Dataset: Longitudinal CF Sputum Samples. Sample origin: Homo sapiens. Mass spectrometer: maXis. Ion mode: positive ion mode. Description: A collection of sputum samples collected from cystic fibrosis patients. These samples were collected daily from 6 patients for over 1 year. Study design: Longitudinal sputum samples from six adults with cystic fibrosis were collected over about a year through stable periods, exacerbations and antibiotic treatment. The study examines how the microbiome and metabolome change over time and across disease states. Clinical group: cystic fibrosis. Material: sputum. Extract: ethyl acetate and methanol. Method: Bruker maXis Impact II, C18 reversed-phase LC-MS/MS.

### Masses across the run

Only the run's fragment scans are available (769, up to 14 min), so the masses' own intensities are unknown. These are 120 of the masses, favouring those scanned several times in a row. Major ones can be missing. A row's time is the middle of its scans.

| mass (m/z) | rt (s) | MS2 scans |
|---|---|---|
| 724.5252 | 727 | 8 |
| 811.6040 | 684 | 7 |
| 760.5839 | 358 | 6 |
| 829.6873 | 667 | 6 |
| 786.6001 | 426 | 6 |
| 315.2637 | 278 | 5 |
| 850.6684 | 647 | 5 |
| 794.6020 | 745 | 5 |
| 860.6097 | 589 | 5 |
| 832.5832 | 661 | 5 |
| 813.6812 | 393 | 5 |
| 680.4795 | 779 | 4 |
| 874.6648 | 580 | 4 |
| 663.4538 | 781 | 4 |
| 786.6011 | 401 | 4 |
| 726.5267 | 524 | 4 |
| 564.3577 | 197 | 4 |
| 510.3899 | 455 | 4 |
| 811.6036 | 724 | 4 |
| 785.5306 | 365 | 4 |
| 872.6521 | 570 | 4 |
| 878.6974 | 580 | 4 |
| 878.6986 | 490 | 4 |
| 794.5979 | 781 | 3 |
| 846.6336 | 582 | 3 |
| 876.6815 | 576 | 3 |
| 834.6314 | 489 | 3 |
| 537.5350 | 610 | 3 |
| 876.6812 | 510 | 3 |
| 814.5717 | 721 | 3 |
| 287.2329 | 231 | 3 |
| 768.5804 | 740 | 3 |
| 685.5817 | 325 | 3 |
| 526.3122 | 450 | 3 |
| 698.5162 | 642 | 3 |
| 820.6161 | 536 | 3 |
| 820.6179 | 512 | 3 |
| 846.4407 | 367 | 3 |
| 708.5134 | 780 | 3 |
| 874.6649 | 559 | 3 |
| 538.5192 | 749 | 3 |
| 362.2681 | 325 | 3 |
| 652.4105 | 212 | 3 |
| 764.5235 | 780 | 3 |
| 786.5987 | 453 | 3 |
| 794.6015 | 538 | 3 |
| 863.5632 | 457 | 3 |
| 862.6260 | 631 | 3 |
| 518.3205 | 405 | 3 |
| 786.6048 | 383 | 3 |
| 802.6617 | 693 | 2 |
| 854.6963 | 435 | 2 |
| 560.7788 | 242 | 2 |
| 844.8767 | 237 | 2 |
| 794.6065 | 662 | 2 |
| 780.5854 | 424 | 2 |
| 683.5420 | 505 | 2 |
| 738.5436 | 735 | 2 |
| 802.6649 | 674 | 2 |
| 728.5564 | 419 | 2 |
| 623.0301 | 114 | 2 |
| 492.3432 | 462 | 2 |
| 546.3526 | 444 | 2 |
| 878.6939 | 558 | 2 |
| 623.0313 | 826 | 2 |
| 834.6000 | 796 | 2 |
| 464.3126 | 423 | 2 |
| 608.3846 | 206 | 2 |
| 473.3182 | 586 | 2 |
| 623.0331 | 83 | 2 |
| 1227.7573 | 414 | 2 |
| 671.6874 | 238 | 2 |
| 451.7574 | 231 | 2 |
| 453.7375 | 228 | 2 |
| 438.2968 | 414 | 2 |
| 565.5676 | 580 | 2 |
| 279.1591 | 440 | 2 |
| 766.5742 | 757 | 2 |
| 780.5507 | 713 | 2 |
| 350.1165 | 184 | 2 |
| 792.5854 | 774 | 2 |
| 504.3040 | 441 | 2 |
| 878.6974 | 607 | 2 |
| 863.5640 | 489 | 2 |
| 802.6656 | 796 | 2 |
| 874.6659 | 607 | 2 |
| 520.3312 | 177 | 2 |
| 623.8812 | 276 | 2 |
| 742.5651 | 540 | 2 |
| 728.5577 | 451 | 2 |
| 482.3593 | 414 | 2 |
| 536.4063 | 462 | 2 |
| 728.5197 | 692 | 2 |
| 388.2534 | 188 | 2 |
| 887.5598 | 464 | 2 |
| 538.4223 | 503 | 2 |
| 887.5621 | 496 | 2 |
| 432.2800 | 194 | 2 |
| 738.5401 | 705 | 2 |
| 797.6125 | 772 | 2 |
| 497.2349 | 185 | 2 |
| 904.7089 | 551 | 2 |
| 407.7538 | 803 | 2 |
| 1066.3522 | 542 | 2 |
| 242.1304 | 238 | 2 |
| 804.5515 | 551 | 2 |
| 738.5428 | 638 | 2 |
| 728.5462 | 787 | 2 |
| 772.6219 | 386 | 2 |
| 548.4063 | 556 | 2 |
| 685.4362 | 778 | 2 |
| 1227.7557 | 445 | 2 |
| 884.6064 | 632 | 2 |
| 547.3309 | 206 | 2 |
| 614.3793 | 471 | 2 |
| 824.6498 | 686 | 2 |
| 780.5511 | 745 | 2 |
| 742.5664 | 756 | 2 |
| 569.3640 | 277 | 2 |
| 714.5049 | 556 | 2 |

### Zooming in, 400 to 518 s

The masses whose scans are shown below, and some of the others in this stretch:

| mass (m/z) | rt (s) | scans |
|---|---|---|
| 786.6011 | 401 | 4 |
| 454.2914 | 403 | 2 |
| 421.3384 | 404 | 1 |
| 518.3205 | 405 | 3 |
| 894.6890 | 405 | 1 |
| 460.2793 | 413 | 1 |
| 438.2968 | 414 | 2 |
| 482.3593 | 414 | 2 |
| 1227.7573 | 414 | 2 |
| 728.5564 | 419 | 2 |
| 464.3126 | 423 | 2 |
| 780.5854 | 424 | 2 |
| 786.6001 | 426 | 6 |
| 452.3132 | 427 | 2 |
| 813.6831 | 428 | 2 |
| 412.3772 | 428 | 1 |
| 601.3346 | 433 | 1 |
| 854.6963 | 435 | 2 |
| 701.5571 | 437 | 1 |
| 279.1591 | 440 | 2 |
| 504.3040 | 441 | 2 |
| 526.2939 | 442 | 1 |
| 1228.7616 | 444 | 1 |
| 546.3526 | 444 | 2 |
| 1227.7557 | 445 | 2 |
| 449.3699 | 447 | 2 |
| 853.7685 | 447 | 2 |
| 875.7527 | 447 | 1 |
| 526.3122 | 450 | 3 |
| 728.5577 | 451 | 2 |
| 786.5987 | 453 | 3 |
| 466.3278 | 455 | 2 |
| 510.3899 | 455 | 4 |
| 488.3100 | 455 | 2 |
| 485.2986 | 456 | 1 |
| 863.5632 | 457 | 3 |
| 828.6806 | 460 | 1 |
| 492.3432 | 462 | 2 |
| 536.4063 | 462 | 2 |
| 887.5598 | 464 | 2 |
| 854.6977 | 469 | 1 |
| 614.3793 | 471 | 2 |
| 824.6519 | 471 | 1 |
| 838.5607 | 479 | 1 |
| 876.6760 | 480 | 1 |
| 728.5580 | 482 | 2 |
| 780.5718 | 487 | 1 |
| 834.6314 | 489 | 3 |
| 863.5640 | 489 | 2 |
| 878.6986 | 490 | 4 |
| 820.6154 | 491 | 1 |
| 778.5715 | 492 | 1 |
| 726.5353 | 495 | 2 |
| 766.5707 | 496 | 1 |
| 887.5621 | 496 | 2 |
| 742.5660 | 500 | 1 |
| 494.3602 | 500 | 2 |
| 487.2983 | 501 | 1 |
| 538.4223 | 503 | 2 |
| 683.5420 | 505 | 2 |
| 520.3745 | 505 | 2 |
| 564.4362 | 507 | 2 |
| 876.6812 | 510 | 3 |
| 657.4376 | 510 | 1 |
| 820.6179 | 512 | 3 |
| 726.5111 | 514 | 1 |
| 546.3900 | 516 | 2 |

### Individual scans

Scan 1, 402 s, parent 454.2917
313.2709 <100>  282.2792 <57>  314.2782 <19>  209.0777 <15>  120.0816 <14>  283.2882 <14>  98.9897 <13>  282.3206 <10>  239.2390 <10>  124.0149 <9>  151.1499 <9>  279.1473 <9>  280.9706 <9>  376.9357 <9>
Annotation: Ion formula C21H45NO7P+; adduct and structure open.

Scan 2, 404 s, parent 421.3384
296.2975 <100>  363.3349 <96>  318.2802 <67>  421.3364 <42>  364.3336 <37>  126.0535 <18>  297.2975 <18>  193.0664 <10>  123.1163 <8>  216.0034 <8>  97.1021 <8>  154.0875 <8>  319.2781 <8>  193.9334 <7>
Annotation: Fragments with one fitting formula: 123.1163 C9H15+, 97.1021 C7H13+. No formula scored well. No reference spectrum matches.

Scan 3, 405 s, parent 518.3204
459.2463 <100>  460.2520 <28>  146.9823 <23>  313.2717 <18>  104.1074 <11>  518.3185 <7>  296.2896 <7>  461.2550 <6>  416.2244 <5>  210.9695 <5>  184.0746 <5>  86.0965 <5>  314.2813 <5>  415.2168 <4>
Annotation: Ion formula C24H50NNaO7P+; adduct and structure open. This scan alone may not settle the call.

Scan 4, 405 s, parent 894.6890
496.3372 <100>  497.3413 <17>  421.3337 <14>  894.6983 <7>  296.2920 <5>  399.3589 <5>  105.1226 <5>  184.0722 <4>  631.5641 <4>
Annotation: Ion formula probably C52H97NO8P+. This scan alone may not settle the call.

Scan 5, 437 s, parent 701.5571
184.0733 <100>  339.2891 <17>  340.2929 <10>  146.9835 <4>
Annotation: Ion C39H78N2O6P+, likely [M+H]+ of C39H77N2O6P; structure open. Likely class: Sphingolipids.
Peak formulas, by exact mass: 339.2891 C21H39O3+; 146.9835 C4H4O4P+

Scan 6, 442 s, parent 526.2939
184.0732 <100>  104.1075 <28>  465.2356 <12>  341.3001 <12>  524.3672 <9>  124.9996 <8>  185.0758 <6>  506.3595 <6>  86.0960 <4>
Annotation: A weak lead: LPE 22:6, C27H44NO7P, [M+H]+. This scan alone may not settle the call.
Peak formulas, by exact mass: 124.9996 C2H6O4P+; 104.1075 C5H14NO+; 86.0960 C5H12N+

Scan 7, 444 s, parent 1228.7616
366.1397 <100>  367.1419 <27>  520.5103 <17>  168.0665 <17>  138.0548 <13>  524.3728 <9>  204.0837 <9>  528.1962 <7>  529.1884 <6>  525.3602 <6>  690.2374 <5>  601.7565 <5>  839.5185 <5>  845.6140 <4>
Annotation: Ion C60H111N2O23+, likely [M+H]+ of C60H110N2O23; structure open. What was isolated is the M+1 isotope of that ion.

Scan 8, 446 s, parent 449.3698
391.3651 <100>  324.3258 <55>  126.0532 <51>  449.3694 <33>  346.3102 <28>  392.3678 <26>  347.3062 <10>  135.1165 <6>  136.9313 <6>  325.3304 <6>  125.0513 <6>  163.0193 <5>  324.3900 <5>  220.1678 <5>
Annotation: [M+Na]+ of C25H50N2O3; a weak lead is carboxymethyl-dimethyl-[3-(octadecanoylamino)propyl]azanium, CCCCCCCCCCCCCCCCCC(=O)NCCC[N+](C)(C)CC(=O)[O-] or something close to it.
Peak formulas, by exact mass: 449.3694 C25H50N2NaO3+ precursor; 391.3651 C23H48N2NaO+ (loss of C2H2O2); 347.3062 C22H39N2O+; 346.3102 C23H40NO+; 324.3258 C21H42NO+ (loss of C4H8NNaO2); 220.1678 C12H23NNaO+; 135.1165 C10H15+; 126.0532 C4H9NNaO2+

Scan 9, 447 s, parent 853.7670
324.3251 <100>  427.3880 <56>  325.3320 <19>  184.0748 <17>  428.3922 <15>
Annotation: Appears at about the same time as scan 8, and the two masses fit one molecule, C25H50N2O3, as [M+Na]+ there and [2M+H]+ here. The ion is then C50H101N4O6+.
Peak formulas, by exact mass: 427.3880 C25H51N2O3+; 325.3320 C19H41N4+

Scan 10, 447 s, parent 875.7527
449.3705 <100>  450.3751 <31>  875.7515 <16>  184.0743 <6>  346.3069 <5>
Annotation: Appears at about the same time as scan 8, and the two masses fit one molecule, C25H50N2O3, as [M+Na]+ there and [2M+Na]+ here. The ion is then C50H100N4NaO6+.

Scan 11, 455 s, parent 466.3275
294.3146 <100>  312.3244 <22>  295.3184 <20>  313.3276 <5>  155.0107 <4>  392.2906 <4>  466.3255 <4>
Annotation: Lipid LPE O-18:1 (C23H48NO6P, [M+H]+), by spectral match. Belongs to ether lysophosphatidylethanolamine.
Peak formulas, by exact mass: 466.3255 C23H49NO6P+ precursor; 294.3146 C20H40N+ (loss of C3H9O6P); 155.0107 C3H8O5P+

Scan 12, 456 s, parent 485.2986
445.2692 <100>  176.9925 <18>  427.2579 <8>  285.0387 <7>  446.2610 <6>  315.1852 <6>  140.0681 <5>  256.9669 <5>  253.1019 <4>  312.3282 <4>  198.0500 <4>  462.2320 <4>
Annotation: Ion formula probably C24H47NaO6P+. This ion alone may not settle the call.
Peak formulas, by exact mass: 445.2692 C21H43NaO6P+ (loss of C3H4); 427.2579 C21H41NaO5P+ (loss of C3H6O); 176.9925 C3H7NaO5P+

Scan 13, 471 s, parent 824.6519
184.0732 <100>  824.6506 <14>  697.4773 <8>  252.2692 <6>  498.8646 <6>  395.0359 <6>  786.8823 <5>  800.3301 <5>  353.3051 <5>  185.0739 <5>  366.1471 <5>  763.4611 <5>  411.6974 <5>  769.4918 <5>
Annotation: Level 3: PC O-40:4 | C48H90NO7P | [M+H]+.
Peak formulas, by exact mass: 824.6506 C48H91NO7P+ precursor; 366.1471 C18H25NO5P+; 353.3051 C22H41O3+; 252.2692 C17H34N+

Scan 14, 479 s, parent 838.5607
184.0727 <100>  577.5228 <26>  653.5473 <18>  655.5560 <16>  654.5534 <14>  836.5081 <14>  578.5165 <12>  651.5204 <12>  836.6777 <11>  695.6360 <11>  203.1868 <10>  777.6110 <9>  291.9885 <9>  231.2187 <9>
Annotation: Ion formula probably C46H81NO10P+. This scan alone may not settle the call.
Peak formulas, by exact mass: 651.5204 C39H71O7+ (loss of C7H10NO3P); 578.5165 C36H68NO4+

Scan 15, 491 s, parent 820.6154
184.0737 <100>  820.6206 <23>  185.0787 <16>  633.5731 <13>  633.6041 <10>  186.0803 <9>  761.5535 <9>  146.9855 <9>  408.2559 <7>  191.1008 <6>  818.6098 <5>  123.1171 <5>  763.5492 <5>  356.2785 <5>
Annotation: Ion C48H87NO7P+, likely [M+H]+ of C48H86NO7P; structure open. Likely class: Glycerophospholipids. This scan alone may not settle the call.
Peak formulas, by exact mass: 820.6206 C48H87NO7P+ precursor; 356.2785 C20H38NO4+; 123.1171 C9H15+

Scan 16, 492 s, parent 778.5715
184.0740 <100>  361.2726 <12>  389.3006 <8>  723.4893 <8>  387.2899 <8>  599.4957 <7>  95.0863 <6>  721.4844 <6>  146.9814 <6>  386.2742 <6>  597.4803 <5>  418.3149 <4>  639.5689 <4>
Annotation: Ion C45H81NO7P+, likely [M+H]+ of C45H80NO7P; structure open. Likely class: Glycerophospholipids. This scan alone may not settle the call.
Peak formulas, by exact mass: 639.5689 C43H75O3+ (loss of C2H6NO4P); 387.2899 C25H39O3+; 361.2726 C23H37O3+; 95.0863 C7H11+

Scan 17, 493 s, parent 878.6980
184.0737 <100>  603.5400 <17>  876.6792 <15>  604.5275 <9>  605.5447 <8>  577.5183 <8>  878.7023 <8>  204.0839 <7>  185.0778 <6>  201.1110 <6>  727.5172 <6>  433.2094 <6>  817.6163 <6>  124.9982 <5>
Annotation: Ion C52H97NO7P+, likely [M+H]+ of C52H96NO7P; structure open. Likely class: Glycerophospholipids.
Peak formulas, by exact mass: 878.7023 C52H97NO7P+ precursor; 577.5183 C37H69O4+

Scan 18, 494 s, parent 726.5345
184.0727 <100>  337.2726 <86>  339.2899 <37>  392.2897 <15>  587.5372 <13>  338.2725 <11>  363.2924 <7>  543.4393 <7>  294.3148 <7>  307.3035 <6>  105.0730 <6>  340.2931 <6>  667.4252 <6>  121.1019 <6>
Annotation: Ion formula probably C41H75NO7P+. What was isolated is the M+2 isotope of that ion.

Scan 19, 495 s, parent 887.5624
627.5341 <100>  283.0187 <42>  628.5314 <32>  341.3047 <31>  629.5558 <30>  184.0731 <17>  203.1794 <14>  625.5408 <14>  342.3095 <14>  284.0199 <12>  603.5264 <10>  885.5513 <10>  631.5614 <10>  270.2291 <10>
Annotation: Ion C47H84O13P+, likely [M+H]+ of C47H83O13P; structure open. Likely class: Glycerophospholipids.
Peak formulas, by exact mass: 627.5341 C41H71O4+; 625.5408 C38H73O6+; 341.3047 C21H41O3+; 203.1794 C15H23+

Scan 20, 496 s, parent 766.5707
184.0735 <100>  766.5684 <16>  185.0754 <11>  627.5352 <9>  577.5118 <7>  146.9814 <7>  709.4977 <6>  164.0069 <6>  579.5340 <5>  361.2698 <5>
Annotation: Ion formula C44H81NO7P+; adduct and structure open. Likely class: Glycerophospholipids.
Peak formulas, by exact mass: 766.5684 C44H81NO7P+ precursor; 627.5352 C41H71O4+ (loss of C3H10NO3P); 579.5340 C37H71O4+ (loss of C7H10NO3P)

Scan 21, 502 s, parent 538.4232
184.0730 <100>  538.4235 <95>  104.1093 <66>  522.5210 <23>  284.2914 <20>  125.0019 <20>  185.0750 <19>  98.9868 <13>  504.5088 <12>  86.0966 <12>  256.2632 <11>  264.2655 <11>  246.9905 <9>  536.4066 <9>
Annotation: Ion C28H61NO6P+, likely [M+H]+ of C28H60NO6P; structure open. Likely class: Glycerophospholipids.
Peak formulas, by exact mass: 538.4235 C28H61NO6P+ precursor; 256.2632 C16H34NO+; 86.0966 C5H12N+

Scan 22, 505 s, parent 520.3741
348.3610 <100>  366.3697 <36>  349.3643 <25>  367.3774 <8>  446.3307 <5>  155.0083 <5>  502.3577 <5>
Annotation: Ion formula probably C27H55NO6P+. This scan alone may not settle the call.

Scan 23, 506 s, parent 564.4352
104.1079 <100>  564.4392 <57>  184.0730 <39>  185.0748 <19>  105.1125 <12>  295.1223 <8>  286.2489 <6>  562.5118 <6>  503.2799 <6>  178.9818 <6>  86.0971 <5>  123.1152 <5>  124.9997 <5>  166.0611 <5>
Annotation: A weak lead: LPC O-22:1, C30H62NO6P, [M+H]+. This scan alone may not settle the call.
Peak formulas, by exact mass: 564.4392 C30H63NO6P+ precursor; 124.9997 C2H6O4P+; 104.1079 C5H14NO+; 86.0971 C5H12N+

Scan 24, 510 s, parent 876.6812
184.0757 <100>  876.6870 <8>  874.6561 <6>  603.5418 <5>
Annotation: Likely the lipid PC O-44:6 (C52H94NO7P, [M+H]+).

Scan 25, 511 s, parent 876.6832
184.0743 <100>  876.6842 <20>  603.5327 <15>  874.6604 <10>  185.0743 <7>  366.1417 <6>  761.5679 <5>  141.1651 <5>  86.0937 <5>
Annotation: Likely the lipid PC O-44:6 (C52H94NO7P, [M+H]+).
Peak formulas, by exact mass: 876.6842 C52H95NO7P+ precursor; 603.5327 C39H71O4+

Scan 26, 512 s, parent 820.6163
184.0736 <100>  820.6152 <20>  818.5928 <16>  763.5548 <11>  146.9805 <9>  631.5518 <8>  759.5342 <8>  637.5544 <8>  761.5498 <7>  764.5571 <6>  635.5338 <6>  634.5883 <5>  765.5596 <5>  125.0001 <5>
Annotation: A weak lead: PC O-40:6, C48H86NO7P, [M+H]+.
Peak formulas, by exact mass: 820.6152 C48H87NO7P+ precursor; 764.5571 C44H79NO7P+ (loss of C4H8); 763.5548 C44H78NO7P+•; 761.5498 C45H78O7P+ (loss of C3H9N); 634.5883 C37H81NO4P+ (loss of C11H6O3); 125.0001 C2H6O4P+

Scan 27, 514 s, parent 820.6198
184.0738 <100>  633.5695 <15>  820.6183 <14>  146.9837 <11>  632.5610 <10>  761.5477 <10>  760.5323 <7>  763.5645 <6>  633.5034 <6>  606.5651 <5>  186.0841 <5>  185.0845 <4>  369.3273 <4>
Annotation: Likely the lipid PC O-40:6 (C48H86NO7P, [M+H]+).
Peak formulas, by exact mass: 820.6183 C48H87NO7P+ precursor; 763.5645 C45H80O7P+ (loss of C3H7N); 761.5477 C45H78O7P+ (loss of C3H9N); 633.5034 C39H70O4P+ (loss of C9H17NO3); 632.5610 C40H74NO4+ (loss of C8H13O3P); 146.9837 C4H4O4P+

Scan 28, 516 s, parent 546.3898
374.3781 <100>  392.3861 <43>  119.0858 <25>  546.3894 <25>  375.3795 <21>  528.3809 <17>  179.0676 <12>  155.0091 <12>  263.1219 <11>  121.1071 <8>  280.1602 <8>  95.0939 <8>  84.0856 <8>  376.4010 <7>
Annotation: Neutral losses: H2O to 528.3809. Fragments with one fitting formula: 119.0858 C9H11+. No formula scored well. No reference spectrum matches.

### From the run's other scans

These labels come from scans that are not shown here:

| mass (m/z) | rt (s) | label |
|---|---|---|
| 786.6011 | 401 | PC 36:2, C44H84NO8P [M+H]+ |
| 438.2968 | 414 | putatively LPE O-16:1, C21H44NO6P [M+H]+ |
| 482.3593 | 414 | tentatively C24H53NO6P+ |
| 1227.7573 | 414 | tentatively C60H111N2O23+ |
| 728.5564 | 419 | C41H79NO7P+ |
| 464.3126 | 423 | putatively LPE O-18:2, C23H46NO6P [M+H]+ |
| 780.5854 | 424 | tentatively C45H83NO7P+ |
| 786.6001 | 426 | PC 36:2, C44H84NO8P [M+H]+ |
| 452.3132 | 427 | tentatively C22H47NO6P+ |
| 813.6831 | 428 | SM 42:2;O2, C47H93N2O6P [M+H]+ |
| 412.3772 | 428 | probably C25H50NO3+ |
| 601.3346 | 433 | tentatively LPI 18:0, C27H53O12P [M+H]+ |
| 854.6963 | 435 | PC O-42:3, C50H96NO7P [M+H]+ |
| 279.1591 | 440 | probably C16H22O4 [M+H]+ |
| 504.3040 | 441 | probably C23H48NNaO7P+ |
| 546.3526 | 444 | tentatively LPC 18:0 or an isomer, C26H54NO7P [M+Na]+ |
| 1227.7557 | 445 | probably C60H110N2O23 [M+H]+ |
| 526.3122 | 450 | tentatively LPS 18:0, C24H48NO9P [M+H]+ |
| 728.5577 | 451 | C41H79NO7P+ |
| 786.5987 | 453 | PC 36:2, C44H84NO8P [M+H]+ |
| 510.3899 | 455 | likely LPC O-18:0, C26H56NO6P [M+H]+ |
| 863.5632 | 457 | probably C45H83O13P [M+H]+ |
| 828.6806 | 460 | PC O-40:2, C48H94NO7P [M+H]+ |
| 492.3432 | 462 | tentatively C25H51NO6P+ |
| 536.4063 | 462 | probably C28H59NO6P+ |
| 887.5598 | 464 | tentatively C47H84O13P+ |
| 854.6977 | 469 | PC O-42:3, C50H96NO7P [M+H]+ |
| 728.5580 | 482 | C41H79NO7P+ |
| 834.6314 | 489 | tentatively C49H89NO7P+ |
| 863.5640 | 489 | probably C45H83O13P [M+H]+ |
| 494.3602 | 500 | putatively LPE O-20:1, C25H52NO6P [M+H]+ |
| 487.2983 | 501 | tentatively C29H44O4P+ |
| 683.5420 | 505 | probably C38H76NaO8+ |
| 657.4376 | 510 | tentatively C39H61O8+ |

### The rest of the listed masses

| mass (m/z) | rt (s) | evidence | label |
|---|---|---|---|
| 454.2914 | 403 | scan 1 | probably C21H45NO7P+ |
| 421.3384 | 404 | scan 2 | no label |
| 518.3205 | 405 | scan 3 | probably C24H50NNaO7P+ |
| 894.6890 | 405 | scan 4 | tentatively C52H97NO8P+ |
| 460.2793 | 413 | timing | probably [M+Na]+ of the molecule that gives 438.2968 (putatively LPE O-16:1) |
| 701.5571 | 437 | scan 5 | probably C39H77N2O6P [M+H]+ |
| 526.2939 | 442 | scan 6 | tentatively LPE 22:6, C27H44NO7P [M+H]+ |
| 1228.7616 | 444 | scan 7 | perhaps an isotope peak of C60H111N2O23+ |
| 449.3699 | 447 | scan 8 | tentatively carboxymethyl-dimethyl-[3-(octadecanoylamino)propyl]azanium or an isomer, C25H50N2O3 [M+Na]+, usually a lab contaminant |
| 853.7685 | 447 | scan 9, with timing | probably [2M+H]+ of the molecule that gives 449.3699 (C25H50N2O3), usually a lab contaminant |
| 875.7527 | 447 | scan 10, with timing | probably [2M+Na]+ of the molecule that gives 449.3699 (C25H50N2O3), usually a lab contaminant |
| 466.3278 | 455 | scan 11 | putatively LPE O-18:1, C23H48NO6P [M+H]+ |
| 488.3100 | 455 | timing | probably [M+Na]+ of the molecule that gives 466.3278 (putatively LPE O-18:1) |
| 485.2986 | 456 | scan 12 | tentatively C24H47NaO6P+ |
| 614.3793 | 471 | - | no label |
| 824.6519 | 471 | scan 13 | PC O-40:4, C48H90NO7P [M+H]+ |
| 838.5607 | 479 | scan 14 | tentatively C46H81NO10P+ |
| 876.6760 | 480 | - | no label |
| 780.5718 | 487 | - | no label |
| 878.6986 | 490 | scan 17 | probably C52H96NO7P [M+H]+ |
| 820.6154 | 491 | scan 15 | probably C48H86NO7P [M+H]+ |
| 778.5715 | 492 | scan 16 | probably C45H80NO7P [M+H]+ |
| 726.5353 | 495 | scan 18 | perhaps an isotope peak of C41H75NO7P+ |
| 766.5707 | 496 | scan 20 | C44H81NO7P+ |
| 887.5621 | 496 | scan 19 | probably C47H83O13P [M+H]+ |
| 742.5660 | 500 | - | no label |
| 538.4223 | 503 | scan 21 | probably C28H60NO6P [M+H]+ |
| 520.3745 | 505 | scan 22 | tentatively C27H55NO6P+ |
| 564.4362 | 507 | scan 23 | tentatively LPC O-22:1, C30H62NO6P [M+H]+ |
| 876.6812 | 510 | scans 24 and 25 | likely PC O-44:6, C52H94NO7P [M+H]+ |
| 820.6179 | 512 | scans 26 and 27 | likely PC O-40:6, C48H86NO7P [M+H]+ |
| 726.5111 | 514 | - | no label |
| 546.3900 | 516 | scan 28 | no label |

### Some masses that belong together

- At 414 s, 2 masses probably come from one molecule, putatively LPE O-16:1 (C21H44NO6P): 438.2968 [M+H]+ and 460.2793 [M+Na]+.
- At 447 s, 3 masses probably come from one molecule, tentatively carboxymethyl-dimethyl-[3-(octadecanoylamino)propyl]azanium or an isomer (C25H50N2O3), usually a lab contaminant: 449.3699 [M+Na]+, 853.7685 [2M+H]+ and 875.7527 [2M+Na]+.
- At 455 s, 2 masses probably come from one molecule, putatively LPE O-18:1 (C23H48NO6P): 466.3278 [M+H]+ and 488.3100 [M+Na]+.